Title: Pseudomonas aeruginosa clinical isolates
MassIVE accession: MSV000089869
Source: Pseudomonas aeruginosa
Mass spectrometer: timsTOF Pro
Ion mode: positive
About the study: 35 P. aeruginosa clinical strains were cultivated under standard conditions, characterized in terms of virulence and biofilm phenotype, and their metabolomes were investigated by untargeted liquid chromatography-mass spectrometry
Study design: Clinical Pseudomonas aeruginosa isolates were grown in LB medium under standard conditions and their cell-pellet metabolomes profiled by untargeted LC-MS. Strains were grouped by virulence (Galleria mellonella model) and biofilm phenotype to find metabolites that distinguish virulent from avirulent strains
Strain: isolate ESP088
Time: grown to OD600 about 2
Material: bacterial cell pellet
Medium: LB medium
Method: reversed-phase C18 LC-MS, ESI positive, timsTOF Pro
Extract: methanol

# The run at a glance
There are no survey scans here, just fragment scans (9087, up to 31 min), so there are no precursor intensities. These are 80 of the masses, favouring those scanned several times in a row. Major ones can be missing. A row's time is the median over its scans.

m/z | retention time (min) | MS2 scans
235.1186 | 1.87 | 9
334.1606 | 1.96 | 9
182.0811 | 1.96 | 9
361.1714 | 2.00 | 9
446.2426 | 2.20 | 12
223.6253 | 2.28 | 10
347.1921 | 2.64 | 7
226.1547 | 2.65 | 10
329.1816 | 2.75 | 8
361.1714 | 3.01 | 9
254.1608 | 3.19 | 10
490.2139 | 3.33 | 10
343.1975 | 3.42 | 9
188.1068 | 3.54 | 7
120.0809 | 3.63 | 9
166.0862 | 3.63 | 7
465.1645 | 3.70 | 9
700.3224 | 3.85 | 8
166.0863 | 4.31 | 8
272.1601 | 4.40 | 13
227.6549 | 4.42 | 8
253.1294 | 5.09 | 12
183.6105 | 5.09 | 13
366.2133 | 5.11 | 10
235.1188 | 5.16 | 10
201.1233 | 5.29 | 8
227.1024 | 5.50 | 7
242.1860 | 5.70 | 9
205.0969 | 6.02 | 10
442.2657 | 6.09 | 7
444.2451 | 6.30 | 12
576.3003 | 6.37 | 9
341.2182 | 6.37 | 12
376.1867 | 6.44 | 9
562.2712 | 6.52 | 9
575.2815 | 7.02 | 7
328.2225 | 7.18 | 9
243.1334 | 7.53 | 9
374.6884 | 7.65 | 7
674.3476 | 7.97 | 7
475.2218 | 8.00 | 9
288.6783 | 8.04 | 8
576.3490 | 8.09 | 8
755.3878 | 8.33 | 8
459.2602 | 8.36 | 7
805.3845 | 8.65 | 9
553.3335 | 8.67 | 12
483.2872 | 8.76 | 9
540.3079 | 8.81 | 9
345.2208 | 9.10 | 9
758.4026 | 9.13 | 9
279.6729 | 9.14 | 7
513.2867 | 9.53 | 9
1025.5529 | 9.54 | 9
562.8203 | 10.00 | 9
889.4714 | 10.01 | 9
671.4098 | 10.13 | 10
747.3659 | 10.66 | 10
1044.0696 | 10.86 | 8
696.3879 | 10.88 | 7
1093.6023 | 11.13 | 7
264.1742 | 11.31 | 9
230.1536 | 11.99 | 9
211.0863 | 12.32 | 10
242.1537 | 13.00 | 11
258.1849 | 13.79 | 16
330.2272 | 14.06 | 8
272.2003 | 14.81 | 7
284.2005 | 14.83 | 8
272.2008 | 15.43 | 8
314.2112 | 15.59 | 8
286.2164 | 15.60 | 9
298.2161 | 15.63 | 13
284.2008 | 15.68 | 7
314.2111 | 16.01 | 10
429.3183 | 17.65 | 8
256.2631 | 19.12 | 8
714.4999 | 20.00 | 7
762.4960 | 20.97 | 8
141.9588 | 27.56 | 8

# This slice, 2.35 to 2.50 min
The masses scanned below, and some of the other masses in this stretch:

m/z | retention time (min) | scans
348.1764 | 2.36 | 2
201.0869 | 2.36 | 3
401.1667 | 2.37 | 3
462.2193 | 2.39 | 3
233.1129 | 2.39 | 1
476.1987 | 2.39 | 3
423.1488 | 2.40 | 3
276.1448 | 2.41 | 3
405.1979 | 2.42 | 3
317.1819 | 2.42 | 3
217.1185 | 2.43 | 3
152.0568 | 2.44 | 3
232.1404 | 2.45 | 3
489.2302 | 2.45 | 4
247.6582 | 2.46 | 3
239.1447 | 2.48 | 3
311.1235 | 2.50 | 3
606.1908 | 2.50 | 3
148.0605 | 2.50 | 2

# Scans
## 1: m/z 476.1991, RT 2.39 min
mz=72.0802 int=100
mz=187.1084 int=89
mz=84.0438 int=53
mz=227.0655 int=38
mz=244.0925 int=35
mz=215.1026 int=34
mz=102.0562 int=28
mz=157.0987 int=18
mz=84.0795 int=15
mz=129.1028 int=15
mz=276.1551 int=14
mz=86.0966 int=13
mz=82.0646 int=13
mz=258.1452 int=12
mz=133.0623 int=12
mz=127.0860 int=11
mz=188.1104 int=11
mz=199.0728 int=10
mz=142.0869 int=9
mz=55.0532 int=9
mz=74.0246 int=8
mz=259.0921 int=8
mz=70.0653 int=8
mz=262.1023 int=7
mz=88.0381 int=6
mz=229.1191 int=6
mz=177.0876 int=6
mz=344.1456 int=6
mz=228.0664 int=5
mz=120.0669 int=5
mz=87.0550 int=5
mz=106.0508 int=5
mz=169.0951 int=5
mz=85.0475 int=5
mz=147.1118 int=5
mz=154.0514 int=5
Ion C18H30N5O10+, likely [M+H]+ of C18H29N5O10; structure open. (p = 0.94). Class: Polypeptides.
Possible structures for C18H29N5O10 [M+H]+ (probability):
  CC(C)C(NC(=O)C(N)CC(=O)O)C(=O)NC(CCC(=O)O)C(=O)NC(CC(N)=O)C(=O)O (in silico) 0.20
  none of these 0.80
Peaks:
  344.1456 C14H22N3O7+
  276.1551 C11H22N3O5+
  262.1023 C9H16N3O6+
  259.0921 C10H15N2O6+
  258.1452 C11H20N3O4+
  244.0925 C9H14N3O5+
  229.1191 C10H17N2O4+
  227.0655 C9H11N2O5+
  215.1026 C9H15N2O4+
  187.1084 C8H15N2O3+
  177.0876 C6H13N2O4+
  142.0869 C7H12NO2+
  129.1028 C6H13N2O+
  127.0860 C6H11N2O+
  106.0508 C3H8NO3+
  87.0550 C3H7N2O+
  86.0966 C5H12N+
  84.0438 C4H6NO+
  82.0646 C5H8N+
  74.0246 C2H4NO2+
  72.0802 C4H10N+
  70.0653 C4H8N+

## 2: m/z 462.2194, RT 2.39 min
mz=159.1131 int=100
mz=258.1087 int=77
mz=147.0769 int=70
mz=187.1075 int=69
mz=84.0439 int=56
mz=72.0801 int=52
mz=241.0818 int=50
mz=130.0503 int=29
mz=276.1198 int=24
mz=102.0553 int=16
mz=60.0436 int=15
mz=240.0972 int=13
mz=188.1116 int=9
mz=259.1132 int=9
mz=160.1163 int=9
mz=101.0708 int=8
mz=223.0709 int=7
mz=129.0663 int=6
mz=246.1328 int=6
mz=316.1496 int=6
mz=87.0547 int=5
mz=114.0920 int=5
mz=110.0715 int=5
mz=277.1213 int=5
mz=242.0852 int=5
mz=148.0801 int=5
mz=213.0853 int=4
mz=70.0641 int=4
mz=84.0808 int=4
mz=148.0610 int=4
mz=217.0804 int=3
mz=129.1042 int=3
Ion C18H32N5O9+, likely [M+H]+ of C18H31N5O9; structure open. (p = 0.98). Class: Carboxylic acids and derivatives.
Possible structures for C18H31N5O9 [M+H]+ (probability):
  CC(C)C(NC(=O)C(N)CO)C(=O)NC(CCC(=O)O)C(=O)NC(CCC(N)=O)C(=O)O (in silico) 0.13
  none of these 0.87
Peaks:
  316.1496 C13H22N3O6+
  276.1198 C10H18N3O6+
  258.1087 C10H16N3O5+
  246.1328 C11H20NO5+
  241.0818 C10H13N2O5+
  240.0972 C10H14N3O4+
  223.0709 C10H11N2O4+
  187.1075 C8H15N2O3+
  159.1131 C7H15N2O2+
  147.0769 C5H11N2O3+
  130.0503 C5H8NO3+
  129.0663 C5H9N2O2+
  114.0920 C6H12NO+
  110.0715 C5H8N3+
  102.0553 C4H8NO2+
  101.0708 C4H9N2O+
  87.0547 C3H7N2O+
  84.0439 C4H6NO+
  72.0801 C4H10N+
  60.0436 C2H6NO+

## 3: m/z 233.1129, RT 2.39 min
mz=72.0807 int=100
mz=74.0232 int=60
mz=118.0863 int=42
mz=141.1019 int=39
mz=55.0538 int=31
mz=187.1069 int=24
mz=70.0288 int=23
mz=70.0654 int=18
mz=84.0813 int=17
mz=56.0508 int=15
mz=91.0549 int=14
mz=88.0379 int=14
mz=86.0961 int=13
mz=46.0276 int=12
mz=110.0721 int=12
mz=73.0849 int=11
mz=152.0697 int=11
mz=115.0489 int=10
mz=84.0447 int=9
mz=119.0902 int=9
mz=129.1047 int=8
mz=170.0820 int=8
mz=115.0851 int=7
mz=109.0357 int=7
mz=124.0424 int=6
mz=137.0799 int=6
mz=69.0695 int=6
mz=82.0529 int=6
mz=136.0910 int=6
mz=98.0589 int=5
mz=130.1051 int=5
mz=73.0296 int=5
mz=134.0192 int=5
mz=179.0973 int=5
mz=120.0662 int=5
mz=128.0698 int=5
Ion C9H17N2O5+, likely [M+H]+ of C9H16N2O5; structure open. (p = 0.94).
Peaks:
  187.1069 C8H15N2O3+ loss of CH2O2
  170.0820 C8H12NO3+ loss of CH5NO2
  141.1019 C7H13N2O+ loss of C2H4O4
  137.0799 C5H13O4+ loss of C4H4N2O
  128.0698 C6H10NO2+
  120.0662 C4H10NO3+
  118.0863 C5H12NO2+
  91.0549 C7H7+
  86.0961 C5H12N+
  84.0813 C5H10N+
  84.0447 C4H6NO+
  74.0232 C2H4NO2+
  72.0807 C4H10N+
  70.0654 C4H8N+
  70.0288 C3H4NO+
  69.0695 C5H9+
  55.0538 C4H7+

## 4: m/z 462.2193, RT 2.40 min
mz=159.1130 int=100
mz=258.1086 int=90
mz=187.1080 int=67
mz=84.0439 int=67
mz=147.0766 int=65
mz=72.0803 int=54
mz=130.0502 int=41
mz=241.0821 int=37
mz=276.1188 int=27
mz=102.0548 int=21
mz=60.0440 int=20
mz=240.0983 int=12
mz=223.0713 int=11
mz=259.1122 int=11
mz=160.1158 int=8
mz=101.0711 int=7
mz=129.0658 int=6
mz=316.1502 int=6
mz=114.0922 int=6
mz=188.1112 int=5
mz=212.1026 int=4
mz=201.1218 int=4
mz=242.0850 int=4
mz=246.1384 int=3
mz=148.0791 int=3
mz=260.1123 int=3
Ion C18H32N5O9+, likely [M+H]+ of C18H31N5O9; structure open. (p = 0.99). Class: Carboxylic acids and derivatives.
Possible structures for C18H31N5O9 [M+H]+ (probability):
  CC(C)C(NC(=O)C(N)CO)C(=O)NC(CCC(=O)O)C(=O)NC(CCC(N)=O)C(=O)O (in silico) 0.13
  none of these 0.87
Peaks:
  316.1502 C13H22N3O6+
  276.1188 C10H18N3O6+
  258.1086 C10H16N3O5+
  241.0821 C10H13N2O5+
  240.0983 C10H14N3O4+
  223.0713 C10H11N2O4+
  212.1026 C9H14N3O3+
  187.1080 C8H15N2O3+
  159.1130 C7H15N2O2+
  147.0766 C5H11N2O3+
  130.0502 C5H8NO3+
  129.0658 C5H9N2O2+
  114.0922 C6H12NO+
  102.0548 C4H8NO2+
  101.0711 C4H9N2O+
  84.0439 C4H6NO+
  72.0803 C4H10N+
  60.0440 C2H6NO+

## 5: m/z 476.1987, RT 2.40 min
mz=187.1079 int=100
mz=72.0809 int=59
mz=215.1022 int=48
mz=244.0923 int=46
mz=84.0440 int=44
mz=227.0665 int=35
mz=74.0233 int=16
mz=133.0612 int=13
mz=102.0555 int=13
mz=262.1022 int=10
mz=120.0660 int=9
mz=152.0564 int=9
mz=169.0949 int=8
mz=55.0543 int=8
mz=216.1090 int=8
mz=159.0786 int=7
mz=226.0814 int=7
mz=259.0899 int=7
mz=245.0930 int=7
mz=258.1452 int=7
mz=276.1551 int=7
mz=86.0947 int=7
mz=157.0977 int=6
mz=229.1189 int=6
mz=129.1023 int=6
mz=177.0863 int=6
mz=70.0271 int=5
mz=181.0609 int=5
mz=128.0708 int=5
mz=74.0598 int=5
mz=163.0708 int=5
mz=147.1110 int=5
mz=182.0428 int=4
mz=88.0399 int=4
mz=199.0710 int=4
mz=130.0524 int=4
Ion C18H30N5O10+, likely [M+H]+ of C18H29N5O10; structure open. (p = 0.93). Class: Polypeptides.
Possible structures for C18H29N5O10 [M+H]+ (probability):
  CC(C)C(NC(=O)C(N)CC(=O)O)C(=O)NC(CCC(=O)O)C(=O)NC(CC(N)=O)C(=O)O (in silico) 0.20
  none of these 0.80
Peaks:
  276.1551 C11H22N3O5+
  258.1452 C11H20N3O4+
  244.0923 C9H14N3O5+
  229.1189 C10H17N2O4+
  227.0665 C9H11N2O5+
  226.0814 C9H12N3O4+
  216.1090 C7H14N5O3+
  215.1022 C9H15N2O4+
  187.1079 C8H15N2O3+
  181.0609 C8H9N2O3+
  177.0863 C6H13N2O4+
  163.0708 C5H11N2O4+
  157.0977 C7H13N2O2+
  133.0612 C4H9N2O3+
  129.1023 C6H13N2O+
  128.0708 C6H10NO2+
  120.0660 C4H10NO3+
  102.0555 C4H8NO2+
  84.0440 C4H6NO+
  74.0598 C3H8NO+
  74.0233 C2H4NO2+
  72.0809 C4H10N+
  55.0543 C4H7+

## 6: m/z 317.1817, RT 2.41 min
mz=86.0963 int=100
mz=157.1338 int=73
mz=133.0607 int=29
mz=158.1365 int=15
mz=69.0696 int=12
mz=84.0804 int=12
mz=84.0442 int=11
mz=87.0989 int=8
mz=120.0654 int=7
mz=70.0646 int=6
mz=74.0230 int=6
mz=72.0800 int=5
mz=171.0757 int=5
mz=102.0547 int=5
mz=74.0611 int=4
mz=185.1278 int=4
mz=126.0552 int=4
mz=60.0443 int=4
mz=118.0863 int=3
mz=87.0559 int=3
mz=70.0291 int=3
Ion C13H25N4O5+, likely [M+H]+ of C13H24N4O5; structure open. (p = 0.98). Class: Polypeptides.
Possible structures for C13H24N4O5 [M+H]+ (probability):
  Ala-Ile-Asn, CCC(C)C(NC(=O)C(C)N)C(=O)NC(CC(N)=O)C(=O)O 0.16
  none of these 0.84
Peaks:
  171.0757 C7H11N2O3+
  157.1338 C8H17N2O+
  133.0607 C4H9N2O3+
  120.0654 C4H10NO3+
  102.0547 C4H8NO2+
  86.0963 C5H12N+
  84.0804 C5H10N+
  84.0442 C4H6NO+
  74.0611 C3H8NO+
  74.0230 C2H4NO2+
  72.0800 C4H10N+
  70.0646 C4H8N+
  69.0696 C5H9+

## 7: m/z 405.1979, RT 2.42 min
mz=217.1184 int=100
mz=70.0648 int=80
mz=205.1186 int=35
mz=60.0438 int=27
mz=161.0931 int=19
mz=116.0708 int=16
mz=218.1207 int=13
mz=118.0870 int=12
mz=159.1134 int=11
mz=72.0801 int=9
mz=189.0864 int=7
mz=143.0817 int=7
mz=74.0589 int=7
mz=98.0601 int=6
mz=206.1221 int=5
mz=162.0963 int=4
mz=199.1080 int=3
Ion C16H29N4O8+, likely [M+H]+ of C16H28N4O8; structure open. (p = 0.98). Class: Polypeptides.
Possible structures for C16H28N4O8 [M+H]+ (probability):
  CC(O)C(NC(=O)C1CCCN1C(=O)C(NC(=O)C(N)CO)C(C)O)C(=O)O (in silico) 0.11
  none of these 0.89
Peaks:
  217.1184 C9H17N2O4+
  205.1186 C8H17N2O4+
  189.0864 C7H13N2O4+
  161.0931 C6H13N2O3+
  159.1134 C7H15N2O2+
  143.0817 C6H11N2O2+
  118.0870 C5H12NO2+
  116.0708 C5H10NO2+
  98.0601 C5H8NO+
  72.0801 C4H10N+
  70.0648 C4H8N+
  60.0438 C2H6NO+

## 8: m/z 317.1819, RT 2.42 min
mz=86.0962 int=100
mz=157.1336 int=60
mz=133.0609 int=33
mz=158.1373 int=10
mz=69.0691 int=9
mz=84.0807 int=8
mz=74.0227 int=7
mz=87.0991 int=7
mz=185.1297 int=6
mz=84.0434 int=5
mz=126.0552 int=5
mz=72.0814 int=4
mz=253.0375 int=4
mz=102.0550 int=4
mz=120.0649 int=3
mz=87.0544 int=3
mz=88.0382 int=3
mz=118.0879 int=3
Ion C13H25N4O5+, likely [M+H]+ of C13H24N4O5; structure open. (p = 0.99). Class: Polypeptides.
Possible structures for C13H24N4O5 [M+H]+ (probability):
  Ala-Ile-Asn, CCC(C)C(NC(=O)C(C)N)C(=O)NC(CC(N)=O)C(=O)O 0.16
  none of these 0.84
Peaks:
  157.1336 C8H17N2O+
  133.0609 C4H9N2O3+
  126.0552 C6H8NO2+
  86.0962 C5H12N+
  84.0807 C5H10N+
  72.0814 C4H10N+
  69.0691 C5H9+

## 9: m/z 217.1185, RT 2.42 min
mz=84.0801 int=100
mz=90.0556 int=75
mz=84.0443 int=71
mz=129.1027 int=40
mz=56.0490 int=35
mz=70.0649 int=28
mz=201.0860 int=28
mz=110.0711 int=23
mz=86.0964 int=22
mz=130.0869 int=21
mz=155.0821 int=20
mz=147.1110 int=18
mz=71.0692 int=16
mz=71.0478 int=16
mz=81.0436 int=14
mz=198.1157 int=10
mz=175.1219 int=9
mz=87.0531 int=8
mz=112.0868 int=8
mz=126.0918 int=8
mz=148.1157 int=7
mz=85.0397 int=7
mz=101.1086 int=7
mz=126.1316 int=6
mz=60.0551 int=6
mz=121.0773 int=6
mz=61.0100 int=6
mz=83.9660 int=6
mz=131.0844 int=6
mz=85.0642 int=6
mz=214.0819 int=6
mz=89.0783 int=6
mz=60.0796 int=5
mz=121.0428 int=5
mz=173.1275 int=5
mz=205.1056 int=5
The ion is C9H17N2O4+. (p = 1.00). Class: Carboxylic acids and derivatives. Possibly formed in the source.
Peaks:
  155.0821 C7H11N2O2+ loss of C2H6O2
  130.0869 C6H12NO2+ loss of C3H5NO2
  129.1027 C6H13N2O+ loss of C3H4O3
  126.0918 C7H12NO+ loss of C2H5NO3
  90.0556 C3H8NO2+
  86.0964 C5H12N+
  85.0642 C5H9O+
  85.0397 C3H5N2O+
  84.0801 C5H10N+
  84.0443 C4H6NO+
  70.0649 C4H8N+
  56.0490 C3H6N+

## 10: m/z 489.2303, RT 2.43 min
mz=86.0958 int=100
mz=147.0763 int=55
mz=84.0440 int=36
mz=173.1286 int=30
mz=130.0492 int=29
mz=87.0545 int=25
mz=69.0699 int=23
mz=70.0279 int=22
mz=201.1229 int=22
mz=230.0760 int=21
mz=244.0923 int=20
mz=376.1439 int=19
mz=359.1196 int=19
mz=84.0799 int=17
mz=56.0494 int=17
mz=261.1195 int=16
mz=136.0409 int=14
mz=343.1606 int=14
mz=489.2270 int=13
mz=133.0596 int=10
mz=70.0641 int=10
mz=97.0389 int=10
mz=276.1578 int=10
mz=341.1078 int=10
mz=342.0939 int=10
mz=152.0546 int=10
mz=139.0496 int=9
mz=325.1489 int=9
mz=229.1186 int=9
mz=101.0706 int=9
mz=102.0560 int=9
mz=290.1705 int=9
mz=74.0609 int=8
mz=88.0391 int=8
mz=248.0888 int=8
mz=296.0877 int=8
Ion C19H33N6O9+, likely [M+H]+ of C19H32N6O9; structure open. (p = 0.98). Class: Polypeptides.
Possible structures for C19H32N6O9 [M+H]+ (probability):
  CCC(C)C(N)C(=O)NC(CC(=O)O)C(=O)NC(CC(N)=O)C(=O)NC(CCC(N)=O)C(=O)O (in silico) 0.16
  none of these 0.84
Peaks:
  489.2270 precursor
  359.1196 C13H19N4O8+
  343.1606 C14H23N4O6+
  342.0939 C13H16N3O8+
  341.1078 C13H17N4O7+
  325.1489 C13H25O9+
  296.0877 C12H14N3O6+
  290.1705 C12H24N3O5+
  261.1195 C9H17N4O5+
  248.0888 C8H14N3O6+
  244.0923 C9H14N3O5+
  230.0760 C6H10N6O4+•
  229.1186 C10H17N2O4+
  201.1229 C9H17N2O3+
  173.1286 C8H17N2O2+
  152.0546 C4H10NO5+
  147.0763 C5H11N2O3+
  139.0496 C6H7N2O2+
  130.0492 C5H8NO3+
  102.0560 C4H8NO2+
  101.0706 C4H9N2O+
  97.0389 C4H5N2O+
  88.0391 C3H6NO2+
  87.0545 C3H7N2O+
  86.0958 C5H12N+
  84.0799 C5H10N+
  84.0440 C4H6NO+
  74.0609 C3H8NO+
  70.0279 C3H4NO+
  69.0699 C5H9+
  56.0494 C3H6N+

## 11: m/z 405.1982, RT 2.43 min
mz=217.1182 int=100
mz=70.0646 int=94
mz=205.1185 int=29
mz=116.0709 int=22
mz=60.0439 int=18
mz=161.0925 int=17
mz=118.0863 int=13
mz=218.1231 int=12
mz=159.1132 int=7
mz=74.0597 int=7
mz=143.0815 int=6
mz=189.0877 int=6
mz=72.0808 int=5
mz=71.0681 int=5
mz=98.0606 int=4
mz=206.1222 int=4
Ion C16H29N4O8+, likely [M+H]+ of C16H28N4O8; structure open. (p = 0.98). Class: Polypeptides.
Possible structures for C16H28N4O8 [M+H]+ (probability):
  CC(O)C(NC(=O)C1CCCN1C(=O)C(NC(=O)C(N)CO)C(C)O)C(=O)O (in silico) 0.18
  none of these 0.82
Peaks:
  217.1182 C9H17N2O4+
  205.1185 C8H17N2O4+
  189.0877 C7H13N2O4+
  161.0925 C6H13N2O3+
  159.1132 C7H15N2O2+
  143.0815 C6H11N2O2+
  118.0863 C5H12NO2+
  116.0709 C5H10NO2+
  98.0606 C5H8NO+
  74.0597 C3H8NO+
  72.0808 C4H10N+
  70.0646 C4H8N+
  60.0439 C2H6NO+

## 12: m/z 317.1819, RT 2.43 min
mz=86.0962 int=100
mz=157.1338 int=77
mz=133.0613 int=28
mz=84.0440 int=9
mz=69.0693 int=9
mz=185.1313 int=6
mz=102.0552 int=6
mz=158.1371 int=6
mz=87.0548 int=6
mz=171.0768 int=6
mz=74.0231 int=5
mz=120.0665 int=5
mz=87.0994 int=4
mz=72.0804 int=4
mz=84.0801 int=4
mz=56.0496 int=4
Ion C13H25N4O5+, likely [M+H]+ of C13H24N4O5; structure open. (p = 0.99). Class: Polypeptides.
Possible structures for C13H24N4O5 [M+H]+ (probability):
  Ala-Ile-Asn, CCC(C)C(NC(=O)C(C)N)C(=O)NC(CC(N)=O)C(=O)O 0.16
  none of these 0.84
Peaks:
  171.0768 C7H11N2O3+
  157.1338 C8H17N2O+
  133.0613 C4H9N2O3+
  120.0665 C4H10NO3+
  102.0552 C4H8NO2+
  87.0548 C3H7N2O+
  86.0962 C5H12N+
  84.0440 C4H6NO+
  74.0231 C2H4NO2+
  69.0693 C5H9+

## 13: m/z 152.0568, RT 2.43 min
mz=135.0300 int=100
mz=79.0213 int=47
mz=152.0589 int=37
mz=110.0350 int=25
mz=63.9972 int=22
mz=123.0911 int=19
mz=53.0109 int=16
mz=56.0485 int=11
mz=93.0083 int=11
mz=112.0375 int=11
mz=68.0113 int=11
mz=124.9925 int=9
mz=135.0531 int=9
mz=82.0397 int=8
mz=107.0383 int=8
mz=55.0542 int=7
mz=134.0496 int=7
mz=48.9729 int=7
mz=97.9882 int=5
The ion is C5H6N5O+. (p = 1.00). Class: Imidazopyrimidines.
Peaks:
  135.0300 C5H3N4O+ loss of NH3
  110.0350 C4H4N3O+ loss of CH2N2
  93.0083 C4HN2O+ loss of CH5N3
  82.0397 C3H4N3+ loss of C2H2N2O

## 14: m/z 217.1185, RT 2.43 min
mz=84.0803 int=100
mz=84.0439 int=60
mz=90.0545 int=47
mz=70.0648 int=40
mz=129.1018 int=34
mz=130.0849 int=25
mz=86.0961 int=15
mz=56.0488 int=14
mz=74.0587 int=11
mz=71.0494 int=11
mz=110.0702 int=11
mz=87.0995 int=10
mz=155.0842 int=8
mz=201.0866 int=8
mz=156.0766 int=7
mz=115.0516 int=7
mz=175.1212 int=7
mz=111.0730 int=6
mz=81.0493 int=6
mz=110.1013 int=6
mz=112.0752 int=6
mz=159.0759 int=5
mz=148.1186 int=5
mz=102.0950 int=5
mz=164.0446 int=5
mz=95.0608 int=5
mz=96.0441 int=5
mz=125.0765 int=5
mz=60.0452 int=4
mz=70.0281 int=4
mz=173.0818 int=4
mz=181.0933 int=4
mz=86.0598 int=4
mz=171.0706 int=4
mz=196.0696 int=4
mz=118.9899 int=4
The ion is C9H17N2O4+. (p = 1.00). Class: Carboxylic acids and derivatives. Possibly formed in the source.
Peaks:
  201.0866 C8H13N2O4+ loss of CH4
  173.0818 C8H13O4+ loss of CH4N2
  159.0759 C6H11N2O3+ loss of C3H6O
  129.1018 C6H13N2O+ loss of C3H4O3
  112.0752 C6H10NO+
  96.0441 C5H6NO+
  95.0608 C5H7N2+
  90.0545 C3H8NO2+
  86.0961 C5H12N+
  86.0598 C4H8NO+
  84.0803 C5H10N+
  84.0439 C4H6NO+
  71.0494 C4H7O+
  70.0648 C4H8N+
  70.0281 C3H4NO+
  60.0452 C2H6NO+
  56.0488 C3H6N+

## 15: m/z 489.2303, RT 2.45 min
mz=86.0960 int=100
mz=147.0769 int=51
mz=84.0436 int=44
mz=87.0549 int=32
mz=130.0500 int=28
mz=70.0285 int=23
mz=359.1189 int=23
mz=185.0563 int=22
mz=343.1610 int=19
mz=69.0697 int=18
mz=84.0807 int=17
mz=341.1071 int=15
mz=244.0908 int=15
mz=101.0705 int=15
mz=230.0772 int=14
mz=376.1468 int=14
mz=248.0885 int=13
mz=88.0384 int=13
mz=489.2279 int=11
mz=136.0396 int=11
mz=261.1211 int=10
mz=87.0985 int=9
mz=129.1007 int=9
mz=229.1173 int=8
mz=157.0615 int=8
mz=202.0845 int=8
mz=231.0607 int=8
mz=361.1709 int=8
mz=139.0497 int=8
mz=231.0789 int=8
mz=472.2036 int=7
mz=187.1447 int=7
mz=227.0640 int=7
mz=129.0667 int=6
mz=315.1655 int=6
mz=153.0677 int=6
Ion C19H33N6O9+, likely [M+H]+ of C19H32N6O9; structure open. (p = 0.98). Class: Polypeptides.
Possible structures for C19H32N6O9 [M+H]+ (probability):
  CCC(C)C(N)C(=O)NC(CC(=O)O)C(=O)NC(CC(N)=O)C(=O)NC(CCC(N)=O)C(=O)O (in silico) 0.16
  none of these 0.84
Peaks:
  489.2279 precursor
  472.2036 C19H30N5O9+ loss of NH3
  376.1468 C13H22N5O8+
  361.1709 C14H25N4O7+
  359.1189 C13H19N4O8+
  343.1610 C14H23N4O6+
  248.0885 C8H14N3O6+
  231.0607 C8H11N2O6+
  230.0772 C8H12N3O5+
  187.1447 C9H19N2O2+
  157.0615 C6H9N2O3+
  147.0769 C5H11N2O3+
  139.0497 C6H7N2O2+
  136.0396 C7H6NO2+
  130.0500 C5H8NO3+
  129.0667 C5H9N2O2+
  101.0705 C4H9N2O+
  87.0549 C3H7N2O+
  86.0960 C5H12N+
  84.0807 C5H10N+
  84.0436 C4H6NO+
  70.0285 C3H4NO+
  69.0697 C5H9+

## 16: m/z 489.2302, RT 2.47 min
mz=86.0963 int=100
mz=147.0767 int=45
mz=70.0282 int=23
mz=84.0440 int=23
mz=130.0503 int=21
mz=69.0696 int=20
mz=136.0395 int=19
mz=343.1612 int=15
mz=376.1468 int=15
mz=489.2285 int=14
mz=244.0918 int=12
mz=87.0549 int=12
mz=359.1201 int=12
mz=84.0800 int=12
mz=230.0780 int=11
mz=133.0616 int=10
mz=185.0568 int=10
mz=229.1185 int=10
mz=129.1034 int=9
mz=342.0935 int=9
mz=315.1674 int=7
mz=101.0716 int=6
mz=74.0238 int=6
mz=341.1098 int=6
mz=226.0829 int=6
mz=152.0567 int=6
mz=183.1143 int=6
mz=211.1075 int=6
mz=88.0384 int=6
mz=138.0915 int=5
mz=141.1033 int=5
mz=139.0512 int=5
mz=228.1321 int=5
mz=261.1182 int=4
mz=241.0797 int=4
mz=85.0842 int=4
Ion C19H33N6O9+, likely [M+H]+ of C19H32N6O9; structure open. (p = 0.97). Class: Polypeptides.
Possible structures for C19H32N6O9 [M+H]+ (probability):
  CCC(C)C(N)C(=O)NC(CC(=O)O)C(=O)NC(CC(N)=O)C(=O)NC(CCC(N)=O)C(=O)O (in silico) 0.16
  none of these 0.84
Peaks:
  489.2285 precursor
  376.1468 C13H22N5O8+
  359.1201 C13H19N4O8+
  343.1612 C14H23N4O6+
  342.0935 C13H16N3O8+
  341.1098 C13H17N4O7+
  315.1674 C13H23N4O5+
  230.0780 C8H12N3O5+
  229.1185 C10H17N2O4+
  226.0829 C9H12N3O4+
  211.1075 C10H15N2O3+
  152.0567 C5H6N5O+
  147.0767 C5H11N2O3+
  141.1033 C7H13N2O+
  139.0512 C6H7N2O2+
  138.0915 C8H12NO+
  136.0395 C7H6NO2+
  133.0616 C4H9N2O3+
  130.0503 C5H8NO3+
  101.0716 C4H9N2O+
  87.0549 C3H7N2O+
  86.0963 C5H12N+
  84.0800 C5H10N+
  84.0440 C4H6NO+
  74.0238 C2H4NO2+
  70.0282 C3H4NO+
  69.0696 C5H9+

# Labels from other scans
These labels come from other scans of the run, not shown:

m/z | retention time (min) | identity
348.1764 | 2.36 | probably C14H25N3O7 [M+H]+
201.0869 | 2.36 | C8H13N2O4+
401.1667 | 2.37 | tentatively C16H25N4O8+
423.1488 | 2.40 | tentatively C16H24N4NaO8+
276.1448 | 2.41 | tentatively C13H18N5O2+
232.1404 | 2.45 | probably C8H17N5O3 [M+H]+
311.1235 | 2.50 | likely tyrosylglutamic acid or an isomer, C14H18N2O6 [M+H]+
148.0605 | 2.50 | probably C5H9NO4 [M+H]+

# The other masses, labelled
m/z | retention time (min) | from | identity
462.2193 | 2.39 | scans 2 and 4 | probably C18H31N5O9 [M+H]+
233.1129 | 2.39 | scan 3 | probably C9H16N2O5 [M+H]+
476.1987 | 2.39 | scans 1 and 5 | probably C18H29N5O10 [M+H]+
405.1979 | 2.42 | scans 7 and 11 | probably C16H28N4O8 [M+H]+
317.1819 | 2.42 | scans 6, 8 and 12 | probably C13H24N4O5 [M+H]+
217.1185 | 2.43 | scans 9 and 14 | C9H17N2O4+
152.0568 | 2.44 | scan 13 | C5H6N5O+
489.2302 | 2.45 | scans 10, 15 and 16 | probably C19H32N6O9 [M+H]+
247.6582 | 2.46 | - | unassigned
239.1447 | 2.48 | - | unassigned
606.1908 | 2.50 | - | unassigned